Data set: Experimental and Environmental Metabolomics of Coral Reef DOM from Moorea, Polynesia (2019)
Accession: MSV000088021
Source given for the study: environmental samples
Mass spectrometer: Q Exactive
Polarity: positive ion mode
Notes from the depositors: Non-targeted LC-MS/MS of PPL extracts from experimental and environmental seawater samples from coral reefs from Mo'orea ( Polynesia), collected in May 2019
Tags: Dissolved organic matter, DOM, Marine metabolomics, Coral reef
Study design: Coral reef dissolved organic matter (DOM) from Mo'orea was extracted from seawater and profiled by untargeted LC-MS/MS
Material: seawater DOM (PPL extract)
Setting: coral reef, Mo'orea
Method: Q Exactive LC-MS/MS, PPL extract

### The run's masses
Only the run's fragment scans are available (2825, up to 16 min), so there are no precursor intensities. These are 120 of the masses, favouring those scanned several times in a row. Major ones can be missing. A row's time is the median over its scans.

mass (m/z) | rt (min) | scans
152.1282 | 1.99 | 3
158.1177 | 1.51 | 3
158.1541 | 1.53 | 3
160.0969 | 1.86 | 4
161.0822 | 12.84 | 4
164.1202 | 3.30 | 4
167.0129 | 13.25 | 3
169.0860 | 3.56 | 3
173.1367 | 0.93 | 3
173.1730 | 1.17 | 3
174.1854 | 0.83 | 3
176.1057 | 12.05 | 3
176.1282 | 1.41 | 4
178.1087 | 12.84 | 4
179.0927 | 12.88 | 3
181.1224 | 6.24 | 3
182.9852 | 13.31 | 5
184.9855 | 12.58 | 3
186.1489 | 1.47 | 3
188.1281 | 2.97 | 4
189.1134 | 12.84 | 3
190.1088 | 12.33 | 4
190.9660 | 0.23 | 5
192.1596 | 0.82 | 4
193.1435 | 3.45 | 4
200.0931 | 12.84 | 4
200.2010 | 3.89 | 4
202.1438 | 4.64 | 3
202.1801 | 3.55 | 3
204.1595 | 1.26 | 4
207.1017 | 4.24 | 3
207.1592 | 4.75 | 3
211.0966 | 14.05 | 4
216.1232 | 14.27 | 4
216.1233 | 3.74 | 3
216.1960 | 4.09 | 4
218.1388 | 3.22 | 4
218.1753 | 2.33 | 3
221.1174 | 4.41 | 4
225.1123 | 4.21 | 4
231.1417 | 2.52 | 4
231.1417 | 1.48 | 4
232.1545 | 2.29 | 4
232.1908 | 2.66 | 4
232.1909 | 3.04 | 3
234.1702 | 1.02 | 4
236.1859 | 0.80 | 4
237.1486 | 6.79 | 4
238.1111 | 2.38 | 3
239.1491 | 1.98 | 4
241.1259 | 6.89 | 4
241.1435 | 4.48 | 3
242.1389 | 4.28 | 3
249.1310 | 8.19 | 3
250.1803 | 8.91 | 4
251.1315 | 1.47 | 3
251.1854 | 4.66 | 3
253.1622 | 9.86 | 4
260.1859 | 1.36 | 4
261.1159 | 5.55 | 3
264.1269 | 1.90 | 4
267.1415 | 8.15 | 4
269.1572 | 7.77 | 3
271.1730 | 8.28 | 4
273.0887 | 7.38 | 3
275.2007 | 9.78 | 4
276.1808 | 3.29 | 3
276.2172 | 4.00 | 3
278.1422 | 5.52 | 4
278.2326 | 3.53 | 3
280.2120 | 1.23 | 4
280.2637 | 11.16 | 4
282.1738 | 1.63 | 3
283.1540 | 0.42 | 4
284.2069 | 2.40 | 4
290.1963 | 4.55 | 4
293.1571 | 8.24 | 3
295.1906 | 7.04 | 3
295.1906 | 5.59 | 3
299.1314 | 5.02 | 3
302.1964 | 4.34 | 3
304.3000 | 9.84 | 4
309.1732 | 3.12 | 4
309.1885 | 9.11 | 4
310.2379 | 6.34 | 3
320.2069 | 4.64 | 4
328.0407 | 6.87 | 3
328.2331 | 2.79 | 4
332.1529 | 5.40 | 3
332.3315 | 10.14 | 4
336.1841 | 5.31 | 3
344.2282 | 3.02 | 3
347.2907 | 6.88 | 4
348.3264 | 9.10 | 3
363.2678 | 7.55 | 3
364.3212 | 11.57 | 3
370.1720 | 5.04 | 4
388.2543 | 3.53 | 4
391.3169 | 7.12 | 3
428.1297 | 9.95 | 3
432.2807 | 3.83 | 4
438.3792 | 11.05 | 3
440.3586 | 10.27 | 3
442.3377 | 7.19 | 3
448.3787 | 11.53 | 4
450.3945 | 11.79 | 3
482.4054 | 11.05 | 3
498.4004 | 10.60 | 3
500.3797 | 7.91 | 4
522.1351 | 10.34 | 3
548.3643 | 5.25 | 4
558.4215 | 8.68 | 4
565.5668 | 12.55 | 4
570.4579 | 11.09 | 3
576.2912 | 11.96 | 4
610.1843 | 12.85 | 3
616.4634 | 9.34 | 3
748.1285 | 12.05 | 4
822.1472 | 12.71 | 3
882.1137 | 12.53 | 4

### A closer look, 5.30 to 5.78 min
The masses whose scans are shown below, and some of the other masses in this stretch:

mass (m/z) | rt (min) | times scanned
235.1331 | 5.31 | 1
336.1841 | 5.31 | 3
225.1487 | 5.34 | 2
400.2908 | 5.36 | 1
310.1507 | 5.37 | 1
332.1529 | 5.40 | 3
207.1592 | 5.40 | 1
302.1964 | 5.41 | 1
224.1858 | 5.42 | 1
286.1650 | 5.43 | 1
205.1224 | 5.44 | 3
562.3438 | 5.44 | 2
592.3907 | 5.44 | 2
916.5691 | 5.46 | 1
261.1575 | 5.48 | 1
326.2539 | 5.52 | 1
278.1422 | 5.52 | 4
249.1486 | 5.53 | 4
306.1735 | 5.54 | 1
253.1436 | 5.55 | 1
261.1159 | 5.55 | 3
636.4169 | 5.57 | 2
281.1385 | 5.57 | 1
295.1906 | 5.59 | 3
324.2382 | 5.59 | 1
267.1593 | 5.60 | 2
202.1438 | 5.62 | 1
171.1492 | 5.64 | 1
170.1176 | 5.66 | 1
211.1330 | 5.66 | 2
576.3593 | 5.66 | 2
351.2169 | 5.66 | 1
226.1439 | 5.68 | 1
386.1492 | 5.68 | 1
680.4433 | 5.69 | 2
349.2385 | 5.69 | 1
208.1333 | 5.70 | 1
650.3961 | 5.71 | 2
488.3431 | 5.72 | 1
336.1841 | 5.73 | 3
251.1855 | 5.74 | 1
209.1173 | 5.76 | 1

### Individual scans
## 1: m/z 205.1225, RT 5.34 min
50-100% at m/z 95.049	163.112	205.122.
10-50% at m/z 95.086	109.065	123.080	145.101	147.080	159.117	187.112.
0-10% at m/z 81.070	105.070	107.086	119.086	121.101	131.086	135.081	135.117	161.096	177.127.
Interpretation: Ion formula C13H17O2+; adduct and structure open. (p = 1.00).
Fragment ions: 205.122: C13H17O2+ precursor; 187.112: C13H15O+ loss of H2O; 177.127: C12H17O+ loss of CO; 163.112: C11H15O+ loss of C2H2O; 161.096: C11H13O+ loss of C2H4O; 159.117: C12H15+ loss of CH2O2; 147.080: C10H11O+ loss of C3H6O; 145.101: C11H13+ loss of C2H4O2; 135.117: C10H15+ loss of C3H2O2; 135.081: C9H11O+ loss of C4H6O; 131.086: C10H11+ loss of C3H6O2; 119.086: C9H11+ loss of C4H6O2; 109.065: C7H9O+ loss of C6H8O; 107.086: C8H11+ loss of C5H6O2; 105.070: C8H9+; 95.086: C7H11+; 95.049: C6H7O+; 81.070: C6H9+

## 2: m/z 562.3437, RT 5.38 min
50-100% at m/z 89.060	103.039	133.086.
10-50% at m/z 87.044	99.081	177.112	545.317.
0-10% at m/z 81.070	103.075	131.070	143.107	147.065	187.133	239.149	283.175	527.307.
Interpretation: C24H52NO13+; most likely C24H48O13 as [M+NH4]+. No structure assigned. (p = 1.00).
Fragment ions: 545.317: C24H49O13+ loss of NH3; 527.307: C24H47O12+ loss of H2O + NH3; 283.175: C12H27O7+; 239.149: C10H23O6+; 187.133: C10H19O3+; 177.112: C8H17O4+; 147.065: C6H11O4+; 143.107: C8H15O2+; 133.086: C6H13O3+; 131.070: C6H11O3+; 103.075: C5H11O2+; 103.039: C4H7O3+; 99.081: C6H11O+; 89.060: C4H9O2+; 87.044: C4H7O2+; 81.070: C6H9+

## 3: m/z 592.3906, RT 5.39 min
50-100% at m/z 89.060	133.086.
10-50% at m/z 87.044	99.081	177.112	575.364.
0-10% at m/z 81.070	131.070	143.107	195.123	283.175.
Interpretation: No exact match. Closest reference: dodecaethylene glycol, OCCOCCOCCOCCOCCOCCOCCOCCOCCOCCOCCOCCO ([M+NH4]+ 564.3590), shifted by +28.0313 (+C2H4). That gives C26H54O13 ([M+NH4]+). The formula is firmer than the structure.
Fragment ions: 575.364: C26H55O13+ loss of NH3; 177.112: C8H17O4+; 133.086: C6H13O3+; 131.070: C6H11O3+; 89.060: C4H9O2+; 87.044: C4H7O2+

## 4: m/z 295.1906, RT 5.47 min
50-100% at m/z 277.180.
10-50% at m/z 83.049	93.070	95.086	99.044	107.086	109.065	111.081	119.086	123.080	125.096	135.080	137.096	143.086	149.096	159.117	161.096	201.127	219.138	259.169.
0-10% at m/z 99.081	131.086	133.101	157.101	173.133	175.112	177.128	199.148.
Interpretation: C17H27O4+; most likely C17H26O4 as [M+H]+. No structure assigned. (p = 0.92).
Fragment ions: 277.180: C17H25O3+ loss of H2O; 259.169: C17H23O2+ loss of 2 H2O; 219.138: C14H19O2+ loss of C3H8O2; 201.127: C14H17O+; 199.148: C15H19+; 177.128: C12H17O+; 175.112: C12H15O+; 173.133: C13H17+; 161.096: C11H13O+; 159.117: C12H15+; 157.101: C12H13+; 149.096: C10H13O+; 143.086: C11H11+; 137.096: C9H13O+; 135.080: C9H11O+; 133.101: C10H13+; 131.086: C10H11+; 125.096: C8H13O+; 119.086: C9H11+; 111.081: C7H11O+; 109.065: C7H9O+; 107.086: C8H11+; 99.081: C6H11O+; 99.044: C5H7O2+; 95.086: C7H11+; 93.070: C7H9+; 83.049: C5H7O+

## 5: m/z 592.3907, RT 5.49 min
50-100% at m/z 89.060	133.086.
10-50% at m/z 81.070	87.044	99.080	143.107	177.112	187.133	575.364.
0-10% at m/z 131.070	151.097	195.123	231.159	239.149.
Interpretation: C26H58NO13+; most likely C26H54O13 as [M+NH4]+. No structure assigned. (p = 0.99). Likely class: Organooxygen compounds.
Fragment ions: 575.364: C26H55O13+ loss of NH3; 239.149: C10H23O6+; 231.159: C12H23O4+; 195.123: C8H19O5+; 187.133: C10H19O3+; 177.112: C8H17O4+; 151.097: C6H15O4+; 143.107: C8H15O2+; 133.086: C6H13O3+; 131.070: C6H11O3+; 99.080: C6H11O+; 89.060: C4H9O2+; 87.044: C4H7O2+; 81.070: C6H9+

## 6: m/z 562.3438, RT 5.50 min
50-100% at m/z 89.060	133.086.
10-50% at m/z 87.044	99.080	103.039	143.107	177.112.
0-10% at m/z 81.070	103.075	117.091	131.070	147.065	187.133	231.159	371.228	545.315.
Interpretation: C24H52NO13+; most likely C24H48O13 as [M+NH4]+. No structure assigned. (p = 0.99).
Fragment ions: 371.228: C16H35O9+; 231.159: C12H23O4+; 187.133: C10H19O3+; 177.112: C8H17O4+; 147.065: C6H11O4+; 143.107: C8H15O2+; 133.086: C6H13O3+; 131.070: C6H11O3+; 117.091: C6H13O2+; 103.075: C5H11O2+; 103.039: C4H7O3+; 99.080: C6H11O+; 89.060: C4H9O2+; 87.044: C4H7O2+; 81.070: C6H9+

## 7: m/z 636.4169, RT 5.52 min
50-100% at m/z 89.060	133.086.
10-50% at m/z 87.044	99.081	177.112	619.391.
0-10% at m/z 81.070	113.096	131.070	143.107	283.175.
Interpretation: C28H62NO14+; most likely C28H58O14 as [M+NH4]+. No structure assigned. (p = 0.99).
Fragment ions: 619.391: C28H59O14+ loss of NH3; 283.175: C12H27O7+; 177.112: C8H17O4+; 143.107: C8H15O2+; 133.086: C6H13O3+; 131.070: C6H11O3+; 113.096: C7H13O+; 99.081: C6H11O+; 89.060: C4H9O2+; 87.044: C4H7O2+; 81.070: C6H9+

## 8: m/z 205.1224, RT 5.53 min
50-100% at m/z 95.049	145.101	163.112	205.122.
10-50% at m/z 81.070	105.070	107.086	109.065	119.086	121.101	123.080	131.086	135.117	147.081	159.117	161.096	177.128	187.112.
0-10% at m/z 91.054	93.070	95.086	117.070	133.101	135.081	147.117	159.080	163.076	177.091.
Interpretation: Ion formula C13H17O2+; adduct and structure open. (p = 1.00).
Fragment ions: 205.122: C13H17O2+ precursor; 187.112: C13H15O+ loss of H2O; 177.128: C12H17O+ loss of CO; 177.091: C11H13O2+ loss of C2H4; 163.112: C11H15O+ loss of C2H2O; 163.076: C10H11O2+ loss of C3H6; 161.096: C11H13O+ loss of C2H4O; 159.117: C12H15+ loss of CH2O2; 159.080: C11H11O+ loss of C2H6O; 147.117: C11H15+ loss of C2H2O2; 147.081: C10H11O+ loss of C3H6O; 145.101: C11H13+ loss of C2H4O2; 135.117: C10H15+ loss of C3H2O2; 135.081: C9H11O+ loss of C4H6O; 133.101: C10H13+ loss of C3H4O2; 131.086: C10H11+ loss of C3H6O2; 119.086: C9H11+ loss of C4H6O2; 117.070: C9H9+ loss of C4H8O2; 109.065: C7H9O+ loss of C6H8O; 107.086: C8H11+ loss of C5H6O2; 105.070: C8H9+; 95.086: C7H11+; 95.049: C6H7O+; 93.070: C7H9+; 91.054: C7H7+; 81.070: C6H9+

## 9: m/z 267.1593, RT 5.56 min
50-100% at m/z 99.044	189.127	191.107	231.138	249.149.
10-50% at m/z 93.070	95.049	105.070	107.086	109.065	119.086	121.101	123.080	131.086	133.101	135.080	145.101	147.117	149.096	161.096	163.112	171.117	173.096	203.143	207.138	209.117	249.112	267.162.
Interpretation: Ion formula C15H23O4+; adduct and structure open. (p = 1.00).
Fragment ions: 267.162: C15H23O4+ precursor; 249.149: C15H21O3+ loss of H2O; 231.138: C15H19O2+ loss of 2 H2O; 209.117: C12H17O3+ loss of C3H6O; 207.138: C13H19O2+ loss of C2H4O2; 203.143: C14H19O+ loss of CH2O2 + H2O; 191.107: C12H15O2+ loss of C3H8O2; 189.127: C13H17O+ loss of C2H6O3; 173.096: C12H13O+; 171.117: C13H15+; 163.112: C11H15O+; 161.096: C11H13O+; 149.096: C10H13O+; 147.117: C11H15+; 145.101: C11H13+; 135.080: C9H11O+; 133.101: C10H13+; 131.086: C10H11+; 119.086: C9H11+; 109.065: C7H9O+; 107.086: C8H11+; 105.070: C8H9+; 99.044: C5H7O2+; 95.049: C6H7O+; 93.070: C7H9+

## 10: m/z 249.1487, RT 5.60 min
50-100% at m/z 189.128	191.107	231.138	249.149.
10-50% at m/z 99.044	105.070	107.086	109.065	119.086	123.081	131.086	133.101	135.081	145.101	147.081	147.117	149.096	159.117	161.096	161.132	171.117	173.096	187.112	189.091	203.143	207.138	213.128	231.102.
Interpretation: Ion formula C15H21O3+; adduct and structure open. (p = 1.00).
Fragment ions: 249.149: C15H21O3+ precursor; 231.138: C15H19O2+ loss of H2O; 213.128: C15H17O+ loss of 2 H2O; 207.138: C13H19O2+ loss of C2H2O; 203.143: C14H19O+ loss of CH2O2; 191.107: C12H15O2+ loss of C3H6O; 189.128: C13H17O+ loss of C2H4O2; 189.091: C12H13O2+ loss of C3H8O; 187.112: C13H15O+ loss of C2H6O2; 173.096: C12H13O+ loss of C3H8O2; 171.117: C13H15+ loss of C2H6O3; 161.132: C12H17+ loss of C3H4O3; 161.096: C11H13O+ loss of C4H8O2; 159.117: C12H15+ loss of C3H6O3; 149.096: C10H13O+; 147.117: C11H15+; 147.081: C10H11O+; 145.101: C11H13+; 135.081: C9H11O+; 133.101: C10H13+; 131.086: C10H11+; 119.086: C9H11+; 109.065: C7H9O+; 107.086: C8H11+; 105.070: C8H9+; 99.044: C5H7O2+

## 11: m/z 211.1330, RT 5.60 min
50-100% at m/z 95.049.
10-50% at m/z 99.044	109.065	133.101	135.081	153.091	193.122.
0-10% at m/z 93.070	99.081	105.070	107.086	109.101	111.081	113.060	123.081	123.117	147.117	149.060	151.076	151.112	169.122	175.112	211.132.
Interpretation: Ion formula C12H19O3+; adduct and structure open. (p = 1.00).
Fragment ions: 211.132: C12H19O3+ precursor; 193.122: C12H17O2+ loss of H2O; 175.112: C12H15O+ loss of 2 H2O; 169.122: C10H17O2+ loss of C2H2O; 153.091: C9H13O2+ loss of C3H6O; 151.112: C10H15O+ loss of C2H4O2; 151.076: C9H11O2+ loss of C3H8O; 149.060: C9H9O2+; 147.117: C11H15+ loss of CH2O2 + H2O; 135.081: C9H11O+ loss of C3H8O2; 133.101: C10H13+ loss of C2H6O3; 123.117: C9H15+ loss of C3H4O3; 113.060: C6H9O2+ loss of C6H10O; 111.081: C7H11O+; 109.101: C8H13+; 109.065: C7H9O+; 107.086: C8H11+; 105.070: C8H9+; 99.081: C6H11O+; 99.044: C5H7O2+; 95.049: C6H7O+; 93.070: C7H9+

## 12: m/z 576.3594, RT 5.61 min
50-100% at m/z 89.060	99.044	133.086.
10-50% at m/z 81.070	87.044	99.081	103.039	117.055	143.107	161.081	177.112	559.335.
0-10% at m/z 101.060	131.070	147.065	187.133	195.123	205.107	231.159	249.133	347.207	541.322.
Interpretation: C25H54NO13+; most likely C25H50O13 as [M+NH4]+. No structure assigned. (p = 0.99).
Fragment ions: 541.322: C25H49O12+ loss of H2O + NH3; 249.133: C11H21O6+; 231.159: C12H23O4+; 205.107: C9H17O5+; 195.123: C8H19O5+; 187.133: C10H19O3+; 177.112: C8H17O4+; 161.081: C7H13O4+; 147.065: C6H11O4+; 143.107: C8H15O2+; 133.086: C6H13O3+; 131.070: C6H11O3+; 117.055: C5H9O3+; 103.039: C4H7O3+; 101.060: C5H9O2+; 99.081: C6H11O+; 99.044: C5H7O2+; 89.060: C4H9O2+; 87.044: C4H7O2+; 81.070: C6H9+

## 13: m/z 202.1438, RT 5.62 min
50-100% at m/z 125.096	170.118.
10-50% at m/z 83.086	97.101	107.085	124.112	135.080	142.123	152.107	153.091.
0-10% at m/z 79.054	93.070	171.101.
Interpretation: C10H20NO3+; most likely C10H19NO3 as [M+H]+. No structure assigned. (p = 0.99). Likely class: Fatty Acyls.
Fragment ions: 171.101: C9H15O3+ loss of CH5N; 170.118: C9H16NO2+ loss of CH4O; 153.091: C9H13O2+; 152.107: C9H14NO+; 142.123: C8H16NO+ loss of C2H4O2; 135.080: C9H11O+; 125.096: C8H13O+ loss of C2H7NO2; 124.112: C8H14N+ loss of C2H6O3; 107.085: C8H11+; 97.101: C7H13+; 93.070: C7H9+; 83.086: C6H11+; 79.054: C6H7+
Ranked candidates for C10H19NO3 [M+H]+: methyl 9-amino-9-oxononanoate, COC(=O)CCCCCCCC(N)=O (0.42); 10-amino-10-oxodecanoic acid, NC(=O)CCCCCCCCC(=O)O (0.03); 8-amino-3,6-dimethyl-8-oxooctanoic acid, CC(CCC(C)CC(=O)O)CC(N)=O (0.03); other (0.52)

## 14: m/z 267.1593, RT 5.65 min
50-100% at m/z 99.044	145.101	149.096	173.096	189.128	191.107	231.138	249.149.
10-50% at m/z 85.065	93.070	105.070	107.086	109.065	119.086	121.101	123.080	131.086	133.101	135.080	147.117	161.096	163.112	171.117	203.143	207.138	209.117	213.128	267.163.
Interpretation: Ion formula C15H23O4+; adduct and structure open. (p = 1.00).
Fragment ions: 249.149: C15H21O3+ loss of H2O; 231.138: C15H19O2+ loss of 2 H2O; 213.128: C15H17O+ loss of 3 H2O; 209.117: C12H17O3+ loss of C3H6O; 207.138: C13H19O2+ loss of C2H4O2; 203.143: C14H19O+ loss of CH2O2 + H2O; 191.107: C12H15O2+ loss of C3H8O2; 189.128: C13H17O+ loss of C2H6O3; 173.096: C12H13O+; 171.117: C13H15+; 163.112: C11H15O+; 161.096: C11H13O+; 149.096: C10H13O+; 147.117: C11H15+; 145.101: C11H13+; 135.080: C9H11O+; 133.101: C10H13+; 131.086: C10H11+; 119.086: C9H11+; 109.065: C7H9O+; 107.086: C8H11+; 105.070: C8H9+; 99.044: C5H7O2+; 93.070: C7H9+; 85.065: C5H9O+

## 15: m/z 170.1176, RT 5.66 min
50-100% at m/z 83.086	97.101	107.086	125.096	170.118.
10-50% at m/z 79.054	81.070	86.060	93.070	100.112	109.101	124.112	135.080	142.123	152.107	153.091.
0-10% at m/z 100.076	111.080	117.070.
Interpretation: Ion formula C9H16NO2+; adduct and structure open. Possibly formed in the source. (p = 1.00).
Fragment ions: 170.118: C9H16NO2+ precursor; 153.091: C9H13O2+ loss of NH3; 152.107: C9H14NO+ loss of H2O; 142.123: C8H16NO+ loss of CO; 135.080: C9H11O+ loss of H2O + NH3; 125.096: C8H13O+ loss of CH3NO; 124.112: C8H14N+ loss of CH2O2; 117.070: C9H9+ loss of 2 H2O + NH3; 111.080: C7H11O+ loss of C2H5NO; 109.101: C8H13+ loss of CH3NO2; 107.086: C8H11+ loss of CH5NO2; 100.112: C6H14N+ loss of C3H2O2; 100.076: C5H10NO+ loss of C4H6O; 97.101: C7H13+ loss of C2H3NO2; 93.070: C7H9+ loss of C2H7NO2; 86.060: C4H8NO+ loss of C5H8O; 83.086: C6H11+ loss of C3H5NO2; 81.070: C6H9+ loss of C3H7NO2; 79.054: C6H7+ loss of C3H9NO2

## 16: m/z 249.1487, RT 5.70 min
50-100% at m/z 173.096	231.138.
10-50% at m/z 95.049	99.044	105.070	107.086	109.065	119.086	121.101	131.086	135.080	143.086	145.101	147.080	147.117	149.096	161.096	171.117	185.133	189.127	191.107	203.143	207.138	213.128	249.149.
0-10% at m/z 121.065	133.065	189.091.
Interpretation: Ion formula C15H21O3+; adduct and structure open. (p = 1.00). Likely class: Prenol lipids.
Fragment ions: 249.149: C15H21O3+ precursor; 231.138: C15H19O2+ loss of H2O; 213.128: C15H17O+ loss of 2 H2O; 207.138: C13H19O2+ loss of C2H2O; 203.143: C14H19O+ loss of CH2O2; 191.107: C12H15O2+ loss of C3H6O; 189.127: C13H17O+ loss of C2H4O2; 189.091: C12H13O2+ loss of C3H8O; 185.133: C14H17+ loss of CH2O2 + H2O; 173.096: C12H13O+ loss of C3H8O2; 171.117: C13H15+ loss of C2H6O3; 161.096: C11H13O+ loss of C4H8O2; 149.096: C10H13O+; 147.117: C11H15+; 147.080: C10H11O+; 145.101: C11H13+; 143.086: C11H11+; 135.080: C9H11O+; 133.065: C9H9O+; 131.086: C10H11+; 121.065: C8H9O+; 119.086: C9H11+; 109.065: C7H9O+; 107.086: C8H11+; 105.070: C8H9+; 99.044: C5H7O2+; 95.049: C6H7O+

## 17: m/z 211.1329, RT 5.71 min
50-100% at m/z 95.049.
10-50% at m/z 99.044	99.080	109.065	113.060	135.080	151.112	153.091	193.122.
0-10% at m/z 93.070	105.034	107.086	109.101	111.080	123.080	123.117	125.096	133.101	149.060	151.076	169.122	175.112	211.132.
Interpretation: C12H19O3+; most likely C12H18O3 as [M+H]+. No structure assigned. (p = 0.77).
Fragment ions: 211.132: C12H19O3+ precursor; 193.122: C12H17O2+ loss of H2O; 175.112: C12H15O+ loss of 2 H2O; 169.122: C10H17O2+ loss of C2H2O; 153.091: C9H13O2+ loss of C3H6O; 151.112: C10H15O+ loss of C2H4O2; 151.076: C9H11O2+ loss of C3H8O; 149.060: C9H9O2+; 135.080: C9H11O+ loss of C3H8O2; 133.101: C10H13+ loss of C2H6O3; 125.096: C8H13O+ loss of C4H6O2; 123.117: C9H15+ loss of C3H4O3; 113.060: C6H9O2+ loss of C6H10O; 111.080: C7H11O+; 109.101: C8H13+; 109.065: C7H9O+; 107.086: C8H11+; 105.034: C7H5O+; 99.080: C6H11O+; 99.044: C5H7O2+; 95.049: C6H7O+; 93.070: C7H9+

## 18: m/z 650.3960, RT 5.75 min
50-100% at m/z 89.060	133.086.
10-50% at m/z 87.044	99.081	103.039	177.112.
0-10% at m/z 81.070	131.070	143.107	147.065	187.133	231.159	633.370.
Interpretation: C28H60NO15+; most likely C28H56O15 as [M+NH4]+. No structure assigned. (p = 0.96).
Fragment ions: 633.370: C28H57O15+ loss of NH3; 231.159: C12H23O4+; 187.133: C10H19O3+; 177.112: C8H17O4+; 147.065: C6H11O4+; 143.107: C8H15O2+; 133.086: C6H13O3+; 131.070: C6H11O3+; 103.039: C4H7O3+; 99.081: C6H11O+; 89.060: C4H9O2+; 87.044: C4H7O2+; 81.070: C6H9+

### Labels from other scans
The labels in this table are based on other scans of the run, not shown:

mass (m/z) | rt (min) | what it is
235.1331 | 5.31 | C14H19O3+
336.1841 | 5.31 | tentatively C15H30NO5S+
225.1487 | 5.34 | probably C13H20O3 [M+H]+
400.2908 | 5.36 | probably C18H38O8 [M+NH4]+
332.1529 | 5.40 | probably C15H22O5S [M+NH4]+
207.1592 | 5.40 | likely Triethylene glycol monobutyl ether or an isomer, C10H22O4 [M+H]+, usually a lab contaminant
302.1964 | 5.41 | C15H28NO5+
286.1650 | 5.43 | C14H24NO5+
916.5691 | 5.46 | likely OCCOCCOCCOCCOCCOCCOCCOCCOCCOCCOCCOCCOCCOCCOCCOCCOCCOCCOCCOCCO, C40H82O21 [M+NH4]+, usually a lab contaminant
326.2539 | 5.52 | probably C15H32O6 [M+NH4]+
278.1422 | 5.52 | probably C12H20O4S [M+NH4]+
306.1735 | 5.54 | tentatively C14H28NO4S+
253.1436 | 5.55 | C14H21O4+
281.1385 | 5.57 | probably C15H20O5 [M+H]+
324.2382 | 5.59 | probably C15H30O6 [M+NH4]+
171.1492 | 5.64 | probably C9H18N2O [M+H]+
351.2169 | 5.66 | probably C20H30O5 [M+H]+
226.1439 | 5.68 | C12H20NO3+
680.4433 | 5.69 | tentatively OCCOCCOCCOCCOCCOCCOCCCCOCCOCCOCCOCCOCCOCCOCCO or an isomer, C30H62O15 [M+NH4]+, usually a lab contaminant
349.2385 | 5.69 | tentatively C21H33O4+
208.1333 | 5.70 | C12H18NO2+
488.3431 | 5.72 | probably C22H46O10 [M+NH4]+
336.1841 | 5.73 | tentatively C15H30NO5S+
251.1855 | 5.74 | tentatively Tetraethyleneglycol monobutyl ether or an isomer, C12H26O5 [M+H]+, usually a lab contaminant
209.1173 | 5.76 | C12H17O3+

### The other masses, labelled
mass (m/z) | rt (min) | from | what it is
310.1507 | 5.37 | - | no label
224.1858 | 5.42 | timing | probably [M+NH4]+ of the molecule that gives 207.1592 (likely Triethylene glycol monobutyl ether or an isomer), usually a lab contaminant
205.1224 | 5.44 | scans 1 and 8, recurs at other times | C13H17O2+ (perhaps background, or a peak's tail)
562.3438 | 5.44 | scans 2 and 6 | probably C24H48O13 [M+NH4]+, in a PEG-type series, so probably a contaminant
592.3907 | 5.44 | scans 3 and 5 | probably C26H54O13 [M+NH4]+, in a PEG-type series, so probably a contaminant
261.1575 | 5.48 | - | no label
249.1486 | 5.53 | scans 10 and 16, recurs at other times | C15H21O3+ (perhaps background, or a peak's tail)
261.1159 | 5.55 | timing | probably [M+H]+ of the molecule that gives 278.1422 (C12H20O4S)
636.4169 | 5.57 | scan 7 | probably C28H58O14 [M+NH4]+, in a PEG-type series, so probably a contaminant
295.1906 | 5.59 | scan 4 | probably C17H26O4 [M+H]+
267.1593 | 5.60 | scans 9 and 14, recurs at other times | C15H23O4+ (perhaps background, or a peak's tail)
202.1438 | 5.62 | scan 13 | probably C10H19NO3 [M+H]+
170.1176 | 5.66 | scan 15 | C9H16NO2+
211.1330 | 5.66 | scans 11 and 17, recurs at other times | probably C12H18O3 [M+H]+ (perhaps background, or a peak's tail)
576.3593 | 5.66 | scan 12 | probably C25H50O13 [M+NH4]+, in a PEG-type series, so probably a contaminant
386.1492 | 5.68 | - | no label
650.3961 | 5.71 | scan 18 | probably C28H56O15 [M+NH4]+

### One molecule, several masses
- At 5.40 min, 2 masses probably come from one molecule, likely Triethylene glycol monobutyl ether or an isomer (C10H22O4), usually a lab contaminant: 207.1592 [M+H]+ and 224.1858 [M+NH4]+.
- At 5.52 min, 2 masses probably come from one molecule, C12H20O4S: 278.1422 [M+NH4]+ and 261.1159 [M+H]+.